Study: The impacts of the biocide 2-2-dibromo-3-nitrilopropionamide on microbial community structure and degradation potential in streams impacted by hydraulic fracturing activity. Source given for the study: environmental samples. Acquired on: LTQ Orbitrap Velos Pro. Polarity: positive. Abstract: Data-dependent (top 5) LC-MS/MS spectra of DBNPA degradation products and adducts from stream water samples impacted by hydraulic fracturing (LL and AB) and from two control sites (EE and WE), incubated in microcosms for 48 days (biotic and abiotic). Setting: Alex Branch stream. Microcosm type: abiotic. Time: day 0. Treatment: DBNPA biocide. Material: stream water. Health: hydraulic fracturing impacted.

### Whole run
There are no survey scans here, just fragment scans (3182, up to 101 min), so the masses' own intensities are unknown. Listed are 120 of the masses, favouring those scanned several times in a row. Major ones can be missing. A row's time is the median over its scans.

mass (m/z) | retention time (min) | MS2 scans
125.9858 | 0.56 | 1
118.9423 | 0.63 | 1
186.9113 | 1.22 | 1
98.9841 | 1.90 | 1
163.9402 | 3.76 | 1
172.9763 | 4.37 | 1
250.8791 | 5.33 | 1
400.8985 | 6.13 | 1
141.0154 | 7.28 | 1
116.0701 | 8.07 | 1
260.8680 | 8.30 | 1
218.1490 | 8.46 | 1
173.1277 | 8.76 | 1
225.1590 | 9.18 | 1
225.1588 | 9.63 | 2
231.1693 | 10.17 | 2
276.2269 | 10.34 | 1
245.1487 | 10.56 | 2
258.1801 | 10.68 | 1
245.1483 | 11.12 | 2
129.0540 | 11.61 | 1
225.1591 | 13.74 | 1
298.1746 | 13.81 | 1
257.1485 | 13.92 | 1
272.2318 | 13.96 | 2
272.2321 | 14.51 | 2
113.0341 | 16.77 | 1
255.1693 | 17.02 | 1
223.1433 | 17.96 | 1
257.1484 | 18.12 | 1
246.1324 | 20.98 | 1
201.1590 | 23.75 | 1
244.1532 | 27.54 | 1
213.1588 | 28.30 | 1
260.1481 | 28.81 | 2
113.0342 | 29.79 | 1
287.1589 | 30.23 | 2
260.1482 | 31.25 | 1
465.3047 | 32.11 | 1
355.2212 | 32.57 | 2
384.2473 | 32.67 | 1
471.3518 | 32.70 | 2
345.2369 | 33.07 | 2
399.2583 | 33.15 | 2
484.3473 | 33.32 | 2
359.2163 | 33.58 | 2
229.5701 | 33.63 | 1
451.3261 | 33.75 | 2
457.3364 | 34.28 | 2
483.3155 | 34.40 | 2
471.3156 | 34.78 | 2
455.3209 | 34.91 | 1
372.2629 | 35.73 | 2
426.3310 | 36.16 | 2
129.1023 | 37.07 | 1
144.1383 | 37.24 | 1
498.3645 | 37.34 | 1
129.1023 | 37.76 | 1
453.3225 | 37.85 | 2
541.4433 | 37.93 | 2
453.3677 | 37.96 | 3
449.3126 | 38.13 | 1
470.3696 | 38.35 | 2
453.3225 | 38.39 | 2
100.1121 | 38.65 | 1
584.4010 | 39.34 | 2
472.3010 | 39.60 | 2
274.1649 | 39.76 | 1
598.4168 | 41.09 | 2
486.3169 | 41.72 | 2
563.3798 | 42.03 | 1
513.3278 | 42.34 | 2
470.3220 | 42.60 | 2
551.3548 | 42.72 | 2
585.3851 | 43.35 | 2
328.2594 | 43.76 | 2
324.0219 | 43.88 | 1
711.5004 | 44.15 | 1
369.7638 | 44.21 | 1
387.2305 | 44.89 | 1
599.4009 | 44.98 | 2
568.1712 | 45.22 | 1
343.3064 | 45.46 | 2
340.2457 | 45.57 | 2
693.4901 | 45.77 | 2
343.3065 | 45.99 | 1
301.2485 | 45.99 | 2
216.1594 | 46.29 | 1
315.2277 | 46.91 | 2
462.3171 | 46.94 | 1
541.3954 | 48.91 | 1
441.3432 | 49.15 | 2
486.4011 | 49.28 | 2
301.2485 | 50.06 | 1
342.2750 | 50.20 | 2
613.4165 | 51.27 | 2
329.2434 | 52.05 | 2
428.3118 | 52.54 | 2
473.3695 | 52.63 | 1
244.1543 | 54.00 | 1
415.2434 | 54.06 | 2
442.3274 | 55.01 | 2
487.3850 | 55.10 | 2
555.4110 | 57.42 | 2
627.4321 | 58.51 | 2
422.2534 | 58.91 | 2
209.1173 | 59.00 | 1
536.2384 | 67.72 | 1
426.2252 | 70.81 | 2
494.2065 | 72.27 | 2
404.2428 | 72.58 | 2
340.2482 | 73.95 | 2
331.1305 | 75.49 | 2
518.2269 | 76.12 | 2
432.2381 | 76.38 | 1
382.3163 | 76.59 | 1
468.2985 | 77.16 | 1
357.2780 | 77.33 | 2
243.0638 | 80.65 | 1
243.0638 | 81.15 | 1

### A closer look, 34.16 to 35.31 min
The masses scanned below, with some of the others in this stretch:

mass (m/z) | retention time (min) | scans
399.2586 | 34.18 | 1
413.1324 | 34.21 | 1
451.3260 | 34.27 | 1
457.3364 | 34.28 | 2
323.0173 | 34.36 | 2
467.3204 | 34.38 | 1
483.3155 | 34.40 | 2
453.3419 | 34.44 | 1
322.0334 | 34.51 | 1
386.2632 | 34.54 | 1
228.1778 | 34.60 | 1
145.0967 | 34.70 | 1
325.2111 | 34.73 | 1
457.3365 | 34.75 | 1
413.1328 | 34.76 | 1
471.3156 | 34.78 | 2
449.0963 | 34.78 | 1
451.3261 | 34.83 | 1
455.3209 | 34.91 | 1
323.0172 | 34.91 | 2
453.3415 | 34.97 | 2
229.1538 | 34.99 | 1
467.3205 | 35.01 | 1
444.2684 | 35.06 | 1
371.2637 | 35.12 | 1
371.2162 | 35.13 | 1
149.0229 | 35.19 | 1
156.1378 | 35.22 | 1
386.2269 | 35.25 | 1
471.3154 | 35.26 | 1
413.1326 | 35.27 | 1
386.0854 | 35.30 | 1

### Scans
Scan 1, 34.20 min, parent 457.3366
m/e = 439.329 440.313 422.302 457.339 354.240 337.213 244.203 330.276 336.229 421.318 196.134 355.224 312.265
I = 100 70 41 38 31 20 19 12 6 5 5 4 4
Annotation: Losses from the precursor: NH3 to 440.313. C23H45N4O5+; most likely C23H44N4O5 as [M+H]+. No structure assigned.

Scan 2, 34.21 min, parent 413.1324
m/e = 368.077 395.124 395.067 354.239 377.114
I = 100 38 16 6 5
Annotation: Losses from the precursor: C2H7N to 368.077. Formula candidates: C21H21N2O7+ 0.35. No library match.

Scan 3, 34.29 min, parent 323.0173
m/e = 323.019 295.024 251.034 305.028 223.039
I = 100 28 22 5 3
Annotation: Losses from the precursor: CO to 295.024. Formula candidates: C9H11N2O9S+ 0.19; C11H8N4O6P+ 0.10. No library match.

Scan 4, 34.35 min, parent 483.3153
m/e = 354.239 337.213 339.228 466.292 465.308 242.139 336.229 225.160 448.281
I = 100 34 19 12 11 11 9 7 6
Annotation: C24H43N4O6+; most likely C24H42N4O6 as [M+H]+. No structure assigned. Likely class: Carboxylic acids and derivatives.

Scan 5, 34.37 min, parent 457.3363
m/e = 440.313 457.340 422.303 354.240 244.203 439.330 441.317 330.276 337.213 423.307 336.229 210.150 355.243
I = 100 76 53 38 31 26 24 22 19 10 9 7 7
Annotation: C23H45N4O5+; most likely C23H44N4O5 as [M+H]+. No structure assigned.

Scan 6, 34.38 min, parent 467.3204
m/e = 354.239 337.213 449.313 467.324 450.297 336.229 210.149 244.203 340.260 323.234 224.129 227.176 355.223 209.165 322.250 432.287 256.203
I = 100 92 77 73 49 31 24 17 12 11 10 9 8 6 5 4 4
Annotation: Composition C24H43N4O5+; not identified further.

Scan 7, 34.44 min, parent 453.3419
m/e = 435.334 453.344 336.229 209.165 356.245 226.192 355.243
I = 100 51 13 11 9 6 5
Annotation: Losses from the precursor: H2O to 435.334. Tentatively O=C1CCCCC(=O)NCCCCCCNC(=O)CCCCC(=O)NCCCCCCN1 (C24H44N4O4, [M+H]+). Likely class: Lactams.
Chance of each structure for C24H44N4O4 [M+H]+: O=C1CCCCC(=O)NCCCCCCNC(=O)CCCCC(=O)NCCCCCCN1 (0.63); O=C1CCCCCNC(=O)CCCCCNC(=O)CCCCCNC(=O)CCCCCN1 (0.08); other (0.29)

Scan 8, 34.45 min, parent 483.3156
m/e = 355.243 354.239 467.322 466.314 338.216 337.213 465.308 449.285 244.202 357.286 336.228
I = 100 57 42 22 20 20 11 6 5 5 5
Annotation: Losses from the precursor: H2O to 465.308. Composition C24H43N4O6+; not identified further. A better scan would help confirm this.

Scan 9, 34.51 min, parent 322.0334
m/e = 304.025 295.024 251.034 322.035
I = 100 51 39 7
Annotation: Losses from the precursor: H2O to 304.025, HCN to 295.024. Formula candidates: C9H12N3O8S+ 0.61. If right, neutral C9H11N3O8S, [M+H]+. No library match.

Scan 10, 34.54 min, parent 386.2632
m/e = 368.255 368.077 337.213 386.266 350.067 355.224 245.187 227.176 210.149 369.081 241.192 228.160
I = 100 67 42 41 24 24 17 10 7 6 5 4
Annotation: C19H36N3O5+; most likely C19H35N3O5 as [M+H]+. No structure assigned. Likely class: Fatty Acyls.

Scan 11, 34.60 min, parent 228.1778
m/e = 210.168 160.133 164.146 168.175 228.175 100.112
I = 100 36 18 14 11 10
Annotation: Losses from the precursor: H2O to 210.168. Formula: undetermined. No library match.

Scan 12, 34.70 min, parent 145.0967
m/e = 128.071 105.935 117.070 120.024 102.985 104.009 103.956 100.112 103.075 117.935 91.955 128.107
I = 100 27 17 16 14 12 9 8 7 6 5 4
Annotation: Losses from the precursor: NH3 to 128.071. C6H13N2O2+; most likely C6H12N2O2 as [M+H]+. No structure assigned.
Chance of each structure for C6H12N2O2 [M+H]+: Adipamide, NC(=O)CCCCC(N)=O (0.15); 3-methylpentanediamide, CC(CC(N)=O)CC(N)=O (0.03); other (0.82)

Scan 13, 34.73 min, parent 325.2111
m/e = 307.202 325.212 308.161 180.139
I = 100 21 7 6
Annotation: Best formula C17H28N2O4 as [M+H]+; not identified further.

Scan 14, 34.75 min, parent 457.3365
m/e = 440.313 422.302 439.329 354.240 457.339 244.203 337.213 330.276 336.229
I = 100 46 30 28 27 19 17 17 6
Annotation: Losses from the precursor: NH3 to 440.313. C23H45N4O5+; most likely C23H44N4O5 as [M+H]+. No structure assigned.

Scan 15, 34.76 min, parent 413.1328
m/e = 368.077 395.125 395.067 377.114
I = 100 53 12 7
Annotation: Losses from the precursor: H2O to 395.125, C2H7N to 368.077. Formula candidates: C16H26N2NaO7S+ 0.16. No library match.

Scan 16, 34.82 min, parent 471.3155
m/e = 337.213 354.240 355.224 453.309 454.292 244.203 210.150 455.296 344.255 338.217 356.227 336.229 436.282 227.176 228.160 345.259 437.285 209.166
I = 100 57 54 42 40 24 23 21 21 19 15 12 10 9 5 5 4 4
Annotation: C23H43N4O6+; most likely C23H42N4O6 as [M+H]+. No structure assigned. Likely class: Carboxylic acids and derivatives.

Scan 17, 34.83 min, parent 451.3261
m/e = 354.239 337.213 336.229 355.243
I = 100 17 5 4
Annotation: Best ion formula, uncertain: C24H43N4O4+.
Chance of each structure for C24H42N4O4 [M+H]+: O=C1CCCCC(=O)NCCCCCCNC(=O)CCCCC(=O)NCCCCC=CN1 (in silico) (0.11); other (0.89)

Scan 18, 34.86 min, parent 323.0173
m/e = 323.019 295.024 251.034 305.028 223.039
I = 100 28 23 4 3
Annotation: Losses from the precursor: CO to 295.024. Formula candidates: C9H11N2O9S+ 0.19; C11H8N4O6P+ 0.10. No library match.

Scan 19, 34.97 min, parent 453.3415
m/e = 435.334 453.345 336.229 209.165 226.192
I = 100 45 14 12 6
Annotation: Tentatively O=C1CCCCC(=O)NCCCCCCNC(=O)CCCCC(=O)NCCCCCCN1 (C24H44N4O4, [M+H]+). Likely class: Lactams.
Chance of each structure for C24H44N4O4 [M+H]+: O=C1CCCCC(=O)NCCCCCCNC(=O)CCCCC(=O)NCCCCCCN1 (0.65); O=C1CCCCCNC(=O)CCCCCNC(=O)CCCCCNC(=O)CCCCCN1 (0.08); other (0.27)

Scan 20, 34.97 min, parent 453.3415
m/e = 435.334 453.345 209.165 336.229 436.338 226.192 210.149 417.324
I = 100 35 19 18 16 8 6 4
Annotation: Tentatively O=C1CCCCC(=O)NCCCCCCNC(=O)CCCCC(=O)NCCCCCCN1 (C24H44N4O4, [M+H]+). Likely class: Lactams.
Chance of each structure for C24H44N4O4 [M+H]+: O=C1CCCCC(=O)NCCCCCCNC(=O)CCCCC(=O)NCCCCCCN1 (0.65); O=C1CCCCCNC(=O)CCCCCNC(=O)CCCCCNC(=O)CCCCCN1 (0.08); other (0.27)

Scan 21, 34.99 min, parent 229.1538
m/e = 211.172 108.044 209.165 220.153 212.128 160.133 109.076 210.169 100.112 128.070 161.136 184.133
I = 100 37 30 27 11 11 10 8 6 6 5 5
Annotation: Losses from the precursor: NH3 to 212.128. Formula: undetermined. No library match.

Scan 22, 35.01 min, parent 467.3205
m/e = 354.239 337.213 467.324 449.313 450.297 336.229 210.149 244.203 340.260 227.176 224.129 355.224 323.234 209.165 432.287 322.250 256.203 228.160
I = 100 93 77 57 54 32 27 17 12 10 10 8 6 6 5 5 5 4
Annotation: C24H43N4O5+; most likely C24H42N4O5 as [M+H]+. No structure assigned.

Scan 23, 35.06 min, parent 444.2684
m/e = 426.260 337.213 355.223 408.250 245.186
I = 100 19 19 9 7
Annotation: Losses from the precursor: H2O to 426.260. Formula candidates: C21H38N3O7+ 0.52. If right, neutral C21H37N3O7, [M+H]+. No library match.

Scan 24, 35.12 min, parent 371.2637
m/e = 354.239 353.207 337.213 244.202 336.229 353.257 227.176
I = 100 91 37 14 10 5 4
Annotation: Losses from the precursor: NH3 to 354.239, H2O + NH3 to 336.229. C18H35N4O4+; most likely C18H34N4O4 as [M+H]+. No structure assigned. Some main peaks are unassigned, so the spectrum may be mixed.

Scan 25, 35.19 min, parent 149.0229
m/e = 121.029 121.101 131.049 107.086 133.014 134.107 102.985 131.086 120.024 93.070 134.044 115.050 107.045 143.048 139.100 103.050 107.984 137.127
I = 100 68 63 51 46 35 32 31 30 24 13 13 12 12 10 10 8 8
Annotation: Losses from the precursor: CO to 121.029. Best ion formula, uncertain: C8H5O3+. Some main peaks are unassigned, so the spectrum may be mixed.

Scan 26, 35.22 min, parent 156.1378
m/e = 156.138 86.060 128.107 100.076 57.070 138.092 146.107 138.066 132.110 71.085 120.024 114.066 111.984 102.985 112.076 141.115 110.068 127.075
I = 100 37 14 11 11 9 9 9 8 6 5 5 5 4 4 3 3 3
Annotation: Losses from the precursor: C2H4 to 128.107, C4H8 to 100.076. C9H18NO+; most likely C9H17NO as [M+H]+. No structure assigned.
Chance of each structure for C9H17NO [M+H]+: 1-pentylpyrrolidin-2-one, CCCCCN1CCCC1=O (0.12); CCCCCCC(=O)N1CC1 (in silico) (0.05); other (0.83)

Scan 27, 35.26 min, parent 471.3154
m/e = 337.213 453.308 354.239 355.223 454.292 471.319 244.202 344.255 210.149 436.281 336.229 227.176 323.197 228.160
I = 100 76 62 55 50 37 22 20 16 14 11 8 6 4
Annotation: C23H43N4O6+; most likely C23H42N4O6 as [M+H]+. No structure assigned. Likely class: Carboxylic acids and derivatives.

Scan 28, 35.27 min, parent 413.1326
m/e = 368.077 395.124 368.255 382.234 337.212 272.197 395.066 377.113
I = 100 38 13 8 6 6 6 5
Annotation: Losses from the precursor: H2O to 395.124, C2H7N to 368.077. Formula candidates: C21H21N2O7+ 0.41. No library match.

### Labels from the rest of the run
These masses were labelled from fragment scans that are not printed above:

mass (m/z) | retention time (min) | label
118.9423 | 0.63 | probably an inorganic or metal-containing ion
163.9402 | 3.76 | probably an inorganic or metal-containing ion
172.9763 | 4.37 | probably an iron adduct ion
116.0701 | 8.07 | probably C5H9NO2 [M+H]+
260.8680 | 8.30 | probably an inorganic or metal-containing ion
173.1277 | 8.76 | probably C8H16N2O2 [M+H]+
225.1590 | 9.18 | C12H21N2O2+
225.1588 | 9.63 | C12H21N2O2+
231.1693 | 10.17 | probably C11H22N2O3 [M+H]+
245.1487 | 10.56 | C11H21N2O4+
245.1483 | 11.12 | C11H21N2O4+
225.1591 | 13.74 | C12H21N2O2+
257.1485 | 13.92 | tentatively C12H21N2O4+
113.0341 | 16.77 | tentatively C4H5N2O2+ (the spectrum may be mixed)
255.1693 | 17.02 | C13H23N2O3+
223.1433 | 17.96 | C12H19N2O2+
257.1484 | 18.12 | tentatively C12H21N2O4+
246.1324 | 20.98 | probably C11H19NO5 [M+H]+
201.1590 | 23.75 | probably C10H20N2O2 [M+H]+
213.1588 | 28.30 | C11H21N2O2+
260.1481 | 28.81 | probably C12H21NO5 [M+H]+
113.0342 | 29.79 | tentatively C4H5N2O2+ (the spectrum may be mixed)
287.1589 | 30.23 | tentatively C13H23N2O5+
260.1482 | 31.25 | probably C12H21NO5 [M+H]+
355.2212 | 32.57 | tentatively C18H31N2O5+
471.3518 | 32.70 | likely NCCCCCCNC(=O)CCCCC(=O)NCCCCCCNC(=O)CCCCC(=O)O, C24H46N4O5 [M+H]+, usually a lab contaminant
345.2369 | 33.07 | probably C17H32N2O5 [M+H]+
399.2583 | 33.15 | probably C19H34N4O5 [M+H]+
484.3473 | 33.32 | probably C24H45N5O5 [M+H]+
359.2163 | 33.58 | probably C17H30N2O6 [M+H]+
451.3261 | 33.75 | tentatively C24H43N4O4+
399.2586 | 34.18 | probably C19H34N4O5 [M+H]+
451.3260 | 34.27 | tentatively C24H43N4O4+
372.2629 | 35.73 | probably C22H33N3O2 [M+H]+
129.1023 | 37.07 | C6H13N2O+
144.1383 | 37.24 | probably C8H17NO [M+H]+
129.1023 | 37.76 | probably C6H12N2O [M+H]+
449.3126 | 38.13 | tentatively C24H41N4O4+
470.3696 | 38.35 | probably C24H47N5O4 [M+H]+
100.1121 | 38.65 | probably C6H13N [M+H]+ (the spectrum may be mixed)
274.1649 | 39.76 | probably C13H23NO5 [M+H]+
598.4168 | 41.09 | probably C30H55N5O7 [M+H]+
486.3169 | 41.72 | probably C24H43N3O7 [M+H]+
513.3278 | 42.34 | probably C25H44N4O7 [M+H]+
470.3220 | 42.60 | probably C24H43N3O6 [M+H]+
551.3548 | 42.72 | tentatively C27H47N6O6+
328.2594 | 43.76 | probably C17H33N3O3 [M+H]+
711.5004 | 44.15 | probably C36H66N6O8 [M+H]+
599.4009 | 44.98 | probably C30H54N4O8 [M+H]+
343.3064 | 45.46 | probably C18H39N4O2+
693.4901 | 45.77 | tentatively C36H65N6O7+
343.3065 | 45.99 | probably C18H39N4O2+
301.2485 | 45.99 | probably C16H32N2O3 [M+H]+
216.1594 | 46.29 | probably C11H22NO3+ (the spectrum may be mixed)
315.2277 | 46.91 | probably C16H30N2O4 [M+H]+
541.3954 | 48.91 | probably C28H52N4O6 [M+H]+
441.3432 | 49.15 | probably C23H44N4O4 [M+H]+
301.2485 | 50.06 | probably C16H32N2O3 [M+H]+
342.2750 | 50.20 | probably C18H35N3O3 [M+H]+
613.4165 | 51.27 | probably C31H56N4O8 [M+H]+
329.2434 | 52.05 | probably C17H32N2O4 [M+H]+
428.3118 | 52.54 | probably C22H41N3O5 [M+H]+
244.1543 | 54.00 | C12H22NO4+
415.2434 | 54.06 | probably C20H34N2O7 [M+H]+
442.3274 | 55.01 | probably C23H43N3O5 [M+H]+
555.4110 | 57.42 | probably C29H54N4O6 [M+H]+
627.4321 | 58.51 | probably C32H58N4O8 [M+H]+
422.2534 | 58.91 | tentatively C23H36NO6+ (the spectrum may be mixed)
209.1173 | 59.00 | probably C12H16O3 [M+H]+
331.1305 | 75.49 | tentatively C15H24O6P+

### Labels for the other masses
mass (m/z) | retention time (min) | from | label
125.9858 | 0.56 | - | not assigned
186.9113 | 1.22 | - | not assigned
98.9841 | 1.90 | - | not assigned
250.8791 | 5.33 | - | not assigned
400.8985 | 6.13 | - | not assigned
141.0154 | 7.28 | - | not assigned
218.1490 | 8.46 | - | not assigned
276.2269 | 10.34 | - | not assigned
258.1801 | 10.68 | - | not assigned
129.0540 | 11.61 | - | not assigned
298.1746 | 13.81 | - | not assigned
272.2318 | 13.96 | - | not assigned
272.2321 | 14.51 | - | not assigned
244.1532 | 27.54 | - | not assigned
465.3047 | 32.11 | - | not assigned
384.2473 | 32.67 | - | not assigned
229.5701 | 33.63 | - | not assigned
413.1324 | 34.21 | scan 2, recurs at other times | not assigned (perhaps background, or a peak's tail)
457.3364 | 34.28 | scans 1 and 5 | probably C23H44N4O5 [M+H]+
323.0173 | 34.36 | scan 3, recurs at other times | not assigned (perhaps background, or a peak's tail)
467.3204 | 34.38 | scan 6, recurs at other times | C24H43N4O5+ (perhaps background, or a peak's tail)
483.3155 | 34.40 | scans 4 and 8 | probably C24H42N4O6 [M+H]+
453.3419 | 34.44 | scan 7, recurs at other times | tentatively O=C1CCCCC(=O)NCCCCCCNC(=O)CCCCC(=O)NCCCCCCN1, C24H44N4O4 [M+H]+, usually a lab contaminant (perhaps background, or a peak's tail)
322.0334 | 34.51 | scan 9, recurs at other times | not assigned (perhaps background, or a peak's tail)
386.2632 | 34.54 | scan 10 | probably C19H35N3O5 [M+H]+
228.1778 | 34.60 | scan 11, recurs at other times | not assigned (perhaps background, or a peak's tail)
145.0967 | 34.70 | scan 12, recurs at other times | probably C6H12N2O2 [M+H]+ (perhaps background, or a peak's tail)
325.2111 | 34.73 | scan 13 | probably C17H28N2O4 [M+H]+
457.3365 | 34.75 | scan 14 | probably C23H44N4O5 [M+H]+
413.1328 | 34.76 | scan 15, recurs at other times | not assigned (perhaps background, or a peak's tail)
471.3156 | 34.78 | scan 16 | probably C23H42N4O6 [M+H]+
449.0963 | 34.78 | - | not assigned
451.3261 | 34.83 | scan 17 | tentatively C24H43N4O4+
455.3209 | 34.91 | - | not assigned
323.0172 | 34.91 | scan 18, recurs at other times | not assigned (perhaps background, or a peak's tail)
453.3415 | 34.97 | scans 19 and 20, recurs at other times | tentatively O=C1CCCCC(=O)NCCCCCCNC(=O)CCCCC(=O)NCCCCCCN1, C24H44N4O4 [M+H]+, usually a lab contaminant (perhaps background, or a peak's tail)
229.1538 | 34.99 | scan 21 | not assigned
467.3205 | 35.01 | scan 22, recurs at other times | probably C24H42N4O5 [M+H]+ (perhaps background, or a peak's tail)
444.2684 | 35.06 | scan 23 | not assigned
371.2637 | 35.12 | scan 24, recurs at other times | probably C18H34N4O4 [M+H]+ (the spectrum may be mixed) (perhaps background, or a peak's tail)
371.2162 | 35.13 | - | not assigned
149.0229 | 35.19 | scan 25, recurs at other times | tentatively C8H5O3+ (the spectrum may be mixed) (perhaps background, or a peak's tail)
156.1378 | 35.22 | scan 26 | probably C9H17NO [M+H]+
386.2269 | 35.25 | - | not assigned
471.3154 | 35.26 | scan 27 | probably C23H42N4O6 [M+H]+
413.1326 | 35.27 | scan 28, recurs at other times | not assigned (perhaps background, or a peak's tail)
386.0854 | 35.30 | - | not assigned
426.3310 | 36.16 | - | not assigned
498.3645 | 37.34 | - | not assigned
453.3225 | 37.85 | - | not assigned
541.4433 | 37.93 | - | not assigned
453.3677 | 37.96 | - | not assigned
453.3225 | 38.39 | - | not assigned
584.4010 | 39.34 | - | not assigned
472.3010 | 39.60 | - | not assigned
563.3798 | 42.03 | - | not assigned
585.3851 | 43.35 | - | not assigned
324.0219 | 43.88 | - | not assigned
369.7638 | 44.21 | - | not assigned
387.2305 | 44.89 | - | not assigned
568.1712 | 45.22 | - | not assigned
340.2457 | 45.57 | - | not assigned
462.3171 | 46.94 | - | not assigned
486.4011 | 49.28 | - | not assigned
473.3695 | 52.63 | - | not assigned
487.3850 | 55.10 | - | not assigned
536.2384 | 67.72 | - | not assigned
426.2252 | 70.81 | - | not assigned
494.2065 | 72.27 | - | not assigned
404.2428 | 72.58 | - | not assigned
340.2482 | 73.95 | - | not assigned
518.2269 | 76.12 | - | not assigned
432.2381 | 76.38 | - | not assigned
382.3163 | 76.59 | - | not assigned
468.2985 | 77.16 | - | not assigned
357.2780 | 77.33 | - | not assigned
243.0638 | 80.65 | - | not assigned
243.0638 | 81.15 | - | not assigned